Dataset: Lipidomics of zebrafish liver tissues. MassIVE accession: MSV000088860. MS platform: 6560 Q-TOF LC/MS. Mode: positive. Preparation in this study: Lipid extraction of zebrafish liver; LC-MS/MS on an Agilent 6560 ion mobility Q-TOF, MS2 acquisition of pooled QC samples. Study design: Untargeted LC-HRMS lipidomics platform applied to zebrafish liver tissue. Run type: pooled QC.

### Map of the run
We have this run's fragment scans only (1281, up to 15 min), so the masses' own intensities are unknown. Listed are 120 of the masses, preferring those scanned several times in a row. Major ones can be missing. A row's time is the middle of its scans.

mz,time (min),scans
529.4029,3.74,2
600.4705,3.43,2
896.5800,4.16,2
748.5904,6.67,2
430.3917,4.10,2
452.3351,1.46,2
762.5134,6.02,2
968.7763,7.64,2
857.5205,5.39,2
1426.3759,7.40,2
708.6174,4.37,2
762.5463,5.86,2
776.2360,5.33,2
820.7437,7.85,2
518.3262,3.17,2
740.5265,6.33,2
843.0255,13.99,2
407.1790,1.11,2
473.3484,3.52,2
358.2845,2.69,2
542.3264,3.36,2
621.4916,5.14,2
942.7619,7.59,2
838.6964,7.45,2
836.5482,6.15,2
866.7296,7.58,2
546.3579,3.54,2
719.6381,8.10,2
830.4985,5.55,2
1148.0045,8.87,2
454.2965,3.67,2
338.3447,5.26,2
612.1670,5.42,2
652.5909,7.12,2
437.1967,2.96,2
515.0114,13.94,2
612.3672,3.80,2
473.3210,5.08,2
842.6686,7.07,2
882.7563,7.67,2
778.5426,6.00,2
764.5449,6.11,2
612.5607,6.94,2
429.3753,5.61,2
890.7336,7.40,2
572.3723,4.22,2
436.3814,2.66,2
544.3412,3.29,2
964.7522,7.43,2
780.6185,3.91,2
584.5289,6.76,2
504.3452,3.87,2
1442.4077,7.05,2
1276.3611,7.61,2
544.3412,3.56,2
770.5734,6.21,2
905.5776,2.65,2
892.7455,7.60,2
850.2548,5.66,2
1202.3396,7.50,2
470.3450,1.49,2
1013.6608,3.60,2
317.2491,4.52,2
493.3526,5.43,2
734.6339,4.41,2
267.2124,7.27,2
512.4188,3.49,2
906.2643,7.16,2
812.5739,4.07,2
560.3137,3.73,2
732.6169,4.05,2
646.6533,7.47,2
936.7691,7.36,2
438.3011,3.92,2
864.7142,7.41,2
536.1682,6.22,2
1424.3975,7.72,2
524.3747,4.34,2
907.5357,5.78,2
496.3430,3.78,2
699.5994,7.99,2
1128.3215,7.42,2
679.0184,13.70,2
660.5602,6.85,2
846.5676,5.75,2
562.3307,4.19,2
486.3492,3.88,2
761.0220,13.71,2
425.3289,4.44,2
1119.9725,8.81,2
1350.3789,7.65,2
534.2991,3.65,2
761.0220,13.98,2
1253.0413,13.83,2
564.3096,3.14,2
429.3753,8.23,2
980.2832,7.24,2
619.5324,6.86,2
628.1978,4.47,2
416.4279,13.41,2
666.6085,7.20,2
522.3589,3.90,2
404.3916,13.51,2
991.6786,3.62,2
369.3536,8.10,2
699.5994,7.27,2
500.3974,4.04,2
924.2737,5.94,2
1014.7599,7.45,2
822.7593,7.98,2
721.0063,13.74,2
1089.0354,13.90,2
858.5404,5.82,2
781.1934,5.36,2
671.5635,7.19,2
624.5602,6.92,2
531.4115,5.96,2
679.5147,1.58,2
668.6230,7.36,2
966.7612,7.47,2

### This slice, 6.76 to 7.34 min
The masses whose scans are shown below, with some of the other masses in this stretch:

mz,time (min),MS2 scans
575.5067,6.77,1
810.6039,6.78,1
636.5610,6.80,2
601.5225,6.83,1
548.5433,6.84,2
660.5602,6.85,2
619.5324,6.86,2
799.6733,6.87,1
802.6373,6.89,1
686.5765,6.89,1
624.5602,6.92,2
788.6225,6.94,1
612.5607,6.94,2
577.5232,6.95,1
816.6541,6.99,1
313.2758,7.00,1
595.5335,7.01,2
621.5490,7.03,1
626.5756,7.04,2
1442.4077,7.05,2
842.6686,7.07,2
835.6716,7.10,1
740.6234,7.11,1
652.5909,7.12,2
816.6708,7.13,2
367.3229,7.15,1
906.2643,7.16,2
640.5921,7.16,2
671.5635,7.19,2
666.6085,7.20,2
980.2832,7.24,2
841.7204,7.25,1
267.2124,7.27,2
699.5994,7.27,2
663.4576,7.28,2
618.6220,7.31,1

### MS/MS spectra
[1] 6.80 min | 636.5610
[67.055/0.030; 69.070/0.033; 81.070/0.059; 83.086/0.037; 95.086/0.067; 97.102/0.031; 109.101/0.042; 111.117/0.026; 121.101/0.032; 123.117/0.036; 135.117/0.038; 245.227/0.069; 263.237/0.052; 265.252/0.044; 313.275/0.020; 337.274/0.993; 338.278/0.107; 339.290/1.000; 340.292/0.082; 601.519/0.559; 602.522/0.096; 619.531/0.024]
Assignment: diacylglycerol; DG 18:1_18:2; C39H70O5; [M+NH4]+.
Annotated peaks: 601.519 C39H69O4+ (loss of H2O + NH3) | 339.290 C21H39O3+ | 337.274 C21H37O3+ | 265.252 C18H33O+ | 263.237 C18H31O+ | 245.227 C18H29+ | 109.101 C8H13+ | 95.086 C7H11+ | 81.070 C6H9+

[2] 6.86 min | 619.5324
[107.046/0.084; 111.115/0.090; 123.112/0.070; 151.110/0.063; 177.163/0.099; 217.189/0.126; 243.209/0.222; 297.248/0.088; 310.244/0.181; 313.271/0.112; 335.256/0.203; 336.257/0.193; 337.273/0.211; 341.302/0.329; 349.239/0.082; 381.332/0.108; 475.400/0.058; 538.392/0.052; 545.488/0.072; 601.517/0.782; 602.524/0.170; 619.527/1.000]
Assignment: Elutes with scan 1, and the two masses fit one molecule, C39H70O5, as [M+NH4]+ there and [M+H]+ here. The ion is then C39H71O5+.

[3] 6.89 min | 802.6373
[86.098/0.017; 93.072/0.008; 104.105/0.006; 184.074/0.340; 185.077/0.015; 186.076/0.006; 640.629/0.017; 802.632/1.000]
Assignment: Fragments are those of a phosphatidylcholine. Mass fits PC 37:1, C45H88NO8P, as [M+H]+. Sum composition; the individual chains are not resolved.
Annotated peaks: 802.632 C45H89NO8P+ (precursor) | 184.074 C5H15NO4P+

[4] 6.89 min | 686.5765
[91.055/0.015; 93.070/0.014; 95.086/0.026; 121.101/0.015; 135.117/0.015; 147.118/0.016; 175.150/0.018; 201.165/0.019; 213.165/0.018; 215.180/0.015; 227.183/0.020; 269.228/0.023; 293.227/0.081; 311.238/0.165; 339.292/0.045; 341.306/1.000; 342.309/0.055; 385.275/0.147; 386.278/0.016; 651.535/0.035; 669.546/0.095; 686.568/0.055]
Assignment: Ion formula C43H76NO5+; adduct and structure open. (p = 1.00).
Annotated peaks: 686.568 C43H76NO5+ (precursor) | 669.546 C43H73O5+ (loss of NH3) | 341.306 C24H39N+•

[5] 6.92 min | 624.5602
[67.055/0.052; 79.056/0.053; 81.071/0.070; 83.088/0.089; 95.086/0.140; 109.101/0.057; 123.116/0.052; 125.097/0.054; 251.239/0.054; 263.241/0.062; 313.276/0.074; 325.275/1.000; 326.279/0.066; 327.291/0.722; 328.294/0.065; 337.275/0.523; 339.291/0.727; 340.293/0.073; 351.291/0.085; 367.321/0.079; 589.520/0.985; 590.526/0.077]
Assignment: Ion formula C38H74NO5+; adduct and structure open. (p = 1.00).
Annotated peaks: 589.520 C38H69O4+ (loss of H2O + NH3) | 367.321 C23H43O3+ | 339.291 C24H37N+• | 337.275 C24H35N+• | 327.291 C23H37N+• | 325.275 C23H35N+• | 123.116 C9H15+ | 109.101 C8H13+ | 95.086 C7H11+ | 67.055 C5H7+

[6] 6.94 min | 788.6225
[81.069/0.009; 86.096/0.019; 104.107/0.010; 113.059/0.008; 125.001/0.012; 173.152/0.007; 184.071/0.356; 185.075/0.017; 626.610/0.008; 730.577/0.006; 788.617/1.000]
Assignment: Ion formula C44H87NO8P+; adduct and structure open. A better scan would help confirm this.

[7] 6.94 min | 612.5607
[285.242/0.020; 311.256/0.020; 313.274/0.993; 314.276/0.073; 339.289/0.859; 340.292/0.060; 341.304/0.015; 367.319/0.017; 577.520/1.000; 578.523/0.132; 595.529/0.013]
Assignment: diacylglycerol; DG 16:0_18:1; C37H70O5; [M+NH4]+. Double-bond positions are not determined.
Annotated peaks: 577.520 C37H69O4+ (loss of H2O + NH3) | 339.289 C21H39O3+ | 313.274 C19H37O3+

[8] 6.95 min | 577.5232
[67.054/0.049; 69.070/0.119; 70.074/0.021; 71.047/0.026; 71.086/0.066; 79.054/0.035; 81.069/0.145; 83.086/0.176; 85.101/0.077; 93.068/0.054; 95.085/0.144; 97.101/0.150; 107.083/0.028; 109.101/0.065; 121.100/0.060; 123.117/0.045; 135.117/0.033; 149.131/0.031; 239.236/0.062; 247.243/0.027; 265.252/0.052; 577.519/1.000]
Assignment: Ion formula C37H69O4+; adduct and structure open. (p = 1.00).
Annotated peaks: 577.519 C37H69O4+ (precursor) | 265.252 C18H33O+ | 239.236 C16H31O+ | 149.131 C11H17+ | 135.117 C10H15+ | 123.117 C9H15+ | 121.100 C9H13+ | 109.101 C8H13+ | 97.101 C7H13+ | 95.085 C7H11+ | 85.101 C6H13+ | 83.086 C6H11+ | 81.069 C6H9+ | 79.054 C6H7+ | 71.086 C5H11+ | 69.070 C5H9+ | 67.054 C5H7+

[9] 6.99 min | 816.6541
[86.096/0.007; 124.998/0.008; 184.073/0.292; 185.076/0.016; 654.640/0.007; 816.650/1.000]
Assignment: Lipid: PC 38:1 (C46H90NO8P, [M+H]+).
Annotated peaks: 816.650 C46H91NO8P+ (precursor) | 184.073 C5H15NO4P+

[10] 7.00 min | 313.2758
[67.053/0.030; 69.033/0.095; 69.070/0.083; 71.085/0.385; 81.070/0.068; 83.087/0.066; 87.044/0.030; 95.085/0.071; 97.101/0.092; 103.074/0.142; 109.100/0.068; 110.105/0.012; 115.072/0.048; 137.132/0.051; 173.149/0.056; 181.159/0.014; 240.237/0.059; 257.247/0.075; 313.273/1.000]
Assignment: Ion formula C19H37O3+; adduct and structure open. Possibly formed in the source. (p = 0.98).
Annotated peaks: 313.273 C19H37O3+ (precursor) | 257.247 C16H33O2+ (loss of C3H4O) | 137.132 C10H17+ | 109.100 C8H13+ | 97.101 C7H13+ | 95.085 C7H11+ | 87.044 C4H7O2+ | 81.070 C6H9+ | 71.085 C5H11+ | 69.070 C5H9+ | 69.033 C4H5O+ | 67.053 C5H7+

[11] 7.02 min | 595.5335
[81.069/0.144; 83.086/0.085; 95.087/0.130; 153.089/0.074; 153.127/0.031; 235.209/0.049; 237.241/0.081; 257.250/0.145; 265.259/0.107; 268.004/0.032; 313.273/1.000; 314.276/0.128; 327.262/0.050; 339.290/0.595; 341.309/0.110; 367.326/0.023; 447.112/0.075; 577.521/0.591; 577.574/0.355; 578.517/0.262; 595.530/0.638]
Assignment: Elutes with scan 7, and together they fit one molecule, C37H70O5, as [M+NH4]+ there and [M+H]+ here. The ion is then C37H71O5+.

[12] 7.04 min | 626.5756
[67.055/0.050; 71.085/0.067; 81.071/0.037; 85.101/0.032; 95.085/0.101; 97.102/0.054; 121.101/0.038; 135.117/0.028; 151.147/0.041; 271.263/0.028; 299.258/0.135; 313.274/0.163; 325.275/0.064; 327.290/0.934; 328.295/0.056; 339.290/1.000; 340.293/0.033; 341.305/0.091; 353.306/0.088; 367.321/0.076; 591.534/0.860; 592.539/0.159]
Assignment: Ion formula C38H76NO5+; adduct and structure open. (p = 1.00). Likely class: Glycerolipids.
Annotated peaks: 591.534 C38H71O4+ (loss of H2O + NH3) | 341.305 C21H41O3+ | 339.290 C24H37N+• | 327.290 C20H39O3+ | 313.274 C22H35N+• | 299.258 C18H35O3+ | 97.102 C7H13+ | 95.085 C7H11+ | 71.085 C5H11+ | 67.055 C5H7+

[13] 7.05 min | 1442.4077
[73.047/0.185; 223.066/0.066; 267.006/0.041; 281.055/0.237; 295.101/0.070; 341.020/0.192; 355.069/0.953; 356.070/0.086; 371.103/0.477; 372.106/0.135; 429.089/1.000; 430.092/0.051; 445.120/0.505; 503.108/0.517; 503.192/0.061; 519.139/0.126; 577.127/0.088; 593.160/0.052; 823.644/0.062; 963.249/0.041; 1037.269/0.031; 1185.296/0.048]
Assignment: Likely siloxane background ion. (p = 0.95)

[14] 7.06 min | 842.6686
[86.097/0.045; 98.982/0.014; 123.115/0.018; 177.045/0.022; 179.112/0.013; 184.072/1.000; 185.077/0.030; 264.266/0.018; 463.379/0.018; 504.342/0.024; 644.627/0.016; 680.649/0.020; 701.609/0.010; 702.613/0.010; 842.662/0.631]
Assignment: Lipid: PC 40:2 (C48H92NO8P, [M+H]+).
Annotated peaks: 842.662 C48H93NO8P+ (precursor) | 184.072 C5H15NO4P+ | 86.097 C5H12N+

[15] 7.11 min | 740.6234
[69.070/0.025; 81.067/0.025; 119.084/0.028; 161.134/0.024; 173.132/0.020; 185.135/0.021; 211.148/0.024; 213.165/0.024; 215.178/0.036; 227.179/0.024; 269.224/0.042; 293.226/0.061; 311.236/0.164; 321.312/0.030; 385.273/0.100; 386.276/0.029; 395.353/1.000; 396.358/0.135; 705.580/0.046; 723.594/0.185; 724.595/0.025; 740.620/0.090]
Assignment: The fragments point to diacylglycerol: DG 22:1_22:6, C47H78O5, [M+NH4]+.
Annotated peaks: 740.620 C47H82NO5+ (precursor) | 705.580 C47H77O4+ (loss of H2O + NH3) | 395.353 C25H47O3+ | 385.273 C25H37O3+ | 311.236 C22H31O+ | 293.226 C22H29+

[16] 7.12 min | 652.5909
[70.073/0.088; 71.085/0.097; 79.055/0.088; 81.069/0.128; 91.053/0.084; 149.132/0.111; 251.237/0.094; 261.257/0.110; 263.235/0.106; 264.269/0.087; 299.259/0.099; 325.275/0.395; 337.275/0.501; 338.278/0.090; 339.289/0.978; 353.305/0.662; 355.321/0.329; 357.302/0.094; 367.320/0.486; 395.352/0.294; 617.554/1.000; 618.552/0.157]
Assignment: Ion formula C40H78NO5+; adduct and structure open. (p = 1.00).
Annotated peaks: 395.352 C25H47O3+ | 367.320 C23H43O3+ | 355.321 C22H43O3+ | 353.305 C22H41O3+ | 339.289 C21H39O3+ | 337.275 C24H35N+• | 325.275 C23H35N+• | 264.269 C18H34N+ | 261.257 C19H33+ | 251.237 C17H31O+ | 149.132 C11H17+ | 91.053 C7H7+ | 81.069 C6H9+ | 79.055 C6H7+ | 71.085 C5H11+

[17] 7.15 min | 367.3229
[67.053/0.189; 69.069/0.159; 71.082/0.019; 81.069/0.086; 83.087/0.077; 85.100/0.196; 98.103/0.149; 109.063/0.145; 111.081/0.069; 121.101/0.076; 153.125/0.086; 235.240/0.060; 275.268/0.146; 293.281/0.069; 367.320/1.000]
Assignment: Best ion formula, uncertain: C23H43O3+. Possibly formed in the source.

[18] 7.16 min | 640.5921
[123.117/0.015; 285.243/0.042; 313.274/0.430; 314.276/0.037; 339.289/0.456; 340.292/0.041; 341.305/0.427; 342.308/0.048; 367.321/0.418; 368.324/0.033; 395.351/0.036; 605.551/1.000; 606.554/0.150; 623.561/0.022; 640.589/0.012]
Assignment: Lipid: DG 36:1 (C39H74O5, [M+NH4]+). Sum composition; the individual chains are not resolved.
Annotated peaks: 640.589 C39H78NO5+ (precursor) | 367.321 C23H43O3+ | 341.305 C21H41O3+ | 339.289 C21H39O3+ | 313.274 C19H37O3+ | 285.243 C17H33O3+

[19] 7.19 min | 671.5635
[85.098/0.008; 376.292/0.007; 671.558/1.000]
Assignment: Best ion formula, uncertain: C41H76NaO5+. A better scan would help confirm this.

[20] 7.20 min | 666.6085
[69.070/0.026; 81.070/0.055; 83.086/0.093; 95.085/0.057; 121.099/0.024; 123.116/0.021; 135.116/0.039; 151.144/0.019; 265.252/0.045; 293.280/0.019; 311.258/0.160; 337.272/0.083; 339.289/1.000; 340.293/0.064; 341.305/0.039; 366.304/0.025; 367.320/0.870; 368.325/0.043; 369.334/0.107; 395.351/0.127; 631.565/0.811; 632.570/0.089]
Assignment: The fragments point to diacylglycerol: DG 18:1_20:1, C41H76O5, [M+NH4]+.
Annotated peaks: 631.565 C41H75O4+ (loss of H2O + NH3) | 395.351 C25H47O3+ | 369.334 C23H45O3+ | 367.320 C23H43O3+ | 339.289 C21H39O3+ | 337.272 C21H37O3+ | 311.258 C19H35O3+ | 265.252 C18H33O+ | 95.085 C7H11+ | 83.086 C6H11+ | 81.070 C6H9+

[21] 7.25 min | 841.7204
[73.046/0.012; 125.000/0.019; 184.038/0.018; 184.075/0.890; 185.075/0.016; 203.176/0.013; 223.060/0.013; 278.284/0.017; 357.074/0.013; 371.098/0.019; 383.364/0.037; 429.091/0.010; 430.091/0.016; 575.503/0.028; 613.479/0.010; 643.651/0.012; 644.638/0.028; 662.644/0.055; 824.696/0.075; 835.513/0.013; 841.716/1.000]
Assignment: Probably SM 44:2;O2, C49H97N2O6P, as [M+H]+. (p = 0.85).
Annotated peaks: 841.716 C49H98N2O6P+ (precursor) | 662.644 C43H84NO3+

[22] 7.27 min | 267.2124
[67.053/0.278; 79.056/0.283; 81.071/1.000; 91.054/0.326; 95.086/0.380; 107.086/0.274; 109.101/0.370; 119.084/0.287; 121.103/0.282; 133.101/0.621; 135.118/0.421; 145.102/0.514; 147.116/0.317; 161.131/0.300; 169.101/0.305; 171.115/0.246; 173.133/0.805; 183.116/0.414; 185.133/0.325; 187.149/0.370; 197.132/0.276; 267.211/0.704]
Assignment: Ion formula C20H27+; adduct and structure open. A better scan would help confirm this. (p = 0.97).
Annotated peaks: 267.211 C20H27+ (precursor) | 197.132 C15H17+ (loss of C5H10) | 183.116 C14H15+ (loss of C6H12) | 173.133 C13H17+ (loss of C7H10) | 169.101 C13H13+ (loss of C7H14) | 161.131 C12H17+ | 147.116 C11H15+ | 145.102 C11H13+ | 133.101 C10H13+ | 109.101 C8H13+ | 107.086 C8H11+ | 95.086 C7H11+ | 91.054 C7H7+

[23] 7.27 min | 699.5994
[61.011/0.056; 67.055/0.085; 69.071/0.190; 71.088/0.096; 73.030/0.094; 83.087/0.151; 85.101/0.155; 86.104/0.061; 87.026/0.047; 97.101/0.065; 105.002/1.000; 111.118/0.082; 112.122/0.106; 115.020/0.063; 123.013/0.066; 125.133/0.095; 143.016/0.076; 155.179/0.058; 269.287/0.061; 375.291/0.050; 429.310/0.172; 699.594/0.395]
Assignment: Best ion formula, uncertain: C42H83O5S+. A better scan would help confirm this.

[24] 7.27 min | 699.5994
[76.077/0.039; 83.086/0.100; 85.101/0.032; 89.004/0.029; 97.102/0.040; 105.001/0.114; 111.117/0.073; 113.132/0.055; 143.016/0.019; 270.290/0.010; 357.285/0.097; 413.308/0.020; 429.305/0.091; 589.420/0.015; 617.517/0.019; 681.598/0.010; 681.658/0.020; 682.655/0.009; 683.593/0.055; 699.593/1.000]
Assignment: Best ion formula, uncertain: C42H83O5S+. A better scan would help confirm this. (p = 0.71).
Candidates for C42H82O5S [M+H]+, with the chance of each: octadecyl 3-(3-octadecoxy-3-oxopropyl)sulfinylpropanoate, CCCCCCCCCCCCCCCCCCOC(=O)CCS(=O)CCC(=O)OCCCCCCCCCCCCCCCCCC, p=17% | not listed, p=83%
Annotated peaks: 699.593 C42H83O5S+ (precursor) | 617.517 C36H73O5S+ (loss of C6H10) | 413.308 C24H45O3S+ | 143.016 C6H7O2S+ | 113.132 C8H17+ | 111.117 C8H15+ | 105.001 C3H5O2S+ | 97.102 C7H13+ | 85.101 C6H13+ | 83.086 C6H11+

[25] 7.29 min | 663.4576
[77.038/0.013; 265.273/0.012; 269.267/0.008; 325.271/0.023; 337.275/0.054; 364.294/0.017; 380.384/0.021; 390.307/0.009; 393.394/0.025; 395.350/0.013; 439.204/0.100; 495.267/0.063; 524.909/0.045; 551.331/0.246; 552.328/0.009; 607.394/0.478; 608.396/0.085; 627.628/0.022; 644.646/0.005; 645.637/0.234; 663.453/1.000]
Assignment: Ion formula C42H64O4P+; adduct and structure open. A better scan would help confirm this.

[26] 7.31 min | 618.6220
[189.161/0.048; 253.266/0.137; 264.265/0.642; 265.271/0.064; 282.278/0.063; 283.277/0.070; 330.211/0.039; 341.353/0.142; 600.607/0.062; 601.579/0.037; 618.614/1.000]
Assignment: Best ion formula, uncertain: C41H80NO2+.

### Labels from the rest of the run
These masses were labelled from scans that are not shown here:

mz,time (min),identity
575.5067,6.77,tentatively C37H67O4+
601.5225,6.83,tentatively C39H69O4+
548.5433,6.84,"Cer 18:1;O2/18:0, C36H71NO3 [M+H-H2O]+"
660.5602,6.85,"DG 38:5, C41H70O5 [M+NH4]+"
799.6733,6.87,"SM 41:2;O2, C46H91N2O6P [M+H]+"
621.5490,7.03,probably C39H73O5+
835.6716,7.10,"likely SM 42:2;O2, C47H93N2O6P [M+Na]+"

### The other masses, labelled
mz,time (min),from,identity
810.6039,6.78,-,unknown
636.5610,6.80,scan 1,"DG 18:1_18:2, C39H70O5 [M+NH4]+"
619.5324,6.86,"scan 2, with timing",probably [M+H]+ of the molecule that gives 636.5610 (DG 18:1_18:2)
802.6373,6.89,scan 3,"PC 37:1, C45H88NO8P [M+H]+"
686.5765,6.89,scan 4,C43H76NO5+
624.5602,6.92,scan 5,C38H74NO5+
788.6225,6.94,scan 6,probably C44H87NO8P+
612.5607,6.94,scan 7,"DG 16:0_18:1, C37H70O5 [M+NH4]+"
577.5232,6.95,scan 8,C37H69O4+
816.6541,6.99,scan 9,"PC 38:1, C46H90NO8P [M+H]+"
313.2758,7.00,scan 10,C19H37O3+
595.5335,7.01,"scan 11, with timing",probably [M+H]+ of the molecule that gives 612.5607 (DG 16:0_18:1)
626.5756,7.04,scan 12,C38H76NO5+
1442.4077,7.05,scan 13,probably a siloxane background ion
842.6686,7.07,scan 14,"PC 40:2, C48H92NO8P [M+H]+"
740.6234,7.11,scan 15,"DG 22:1_22:6, C47H78O5 [M+NH4]+"
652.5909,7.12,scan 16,C40H78NO5+
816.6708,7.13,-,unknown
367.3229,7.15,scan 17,tentatively C23H43O3+
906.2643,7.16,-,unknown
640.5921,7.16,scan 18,"DG 36:1, C39H74O5 [M+NH4]+"
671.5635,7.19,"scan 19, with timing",probably [M+Na]+ of the molecule that gives 666.6085 (DG 18:1_20:1)
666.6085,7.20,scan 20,"DG 18:1_20:1, C41H76O5 [M+NH4]+"
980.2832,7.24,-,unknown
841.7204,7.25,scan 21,"likely SM 44:2;O2, C49H97N2O6P [M+H]+"
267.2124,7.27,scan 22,probably C20H27+
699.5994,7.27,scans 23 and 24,tentatively C42H83O5S+
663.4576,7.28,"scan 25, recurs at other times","probably C42H64O4P+ (perhaps background, or a peak's tail)"
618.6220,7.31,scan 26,tentatively C41H80NO2+

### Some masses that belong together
- At 6.80 min, 2 masses probably come from one molecule, DG 18:1_18:2 (C39H70O5): 636.5610 [M+NH4]+ and 619.5324 [M+H]+.
- At 6.94 min, 2 masses probably come from one molecule, DG 16:0_18:1 (C37H70O5): 612.5607 [M+NH4]+ and 595.5335 [M+H]+.
- At 7.20 min, 2 masses probably come from one molecule, DG 18:1_20:1 (C41H76O5): 666.6085 [M+NH4]+ and 671.5635 [M+Na]+.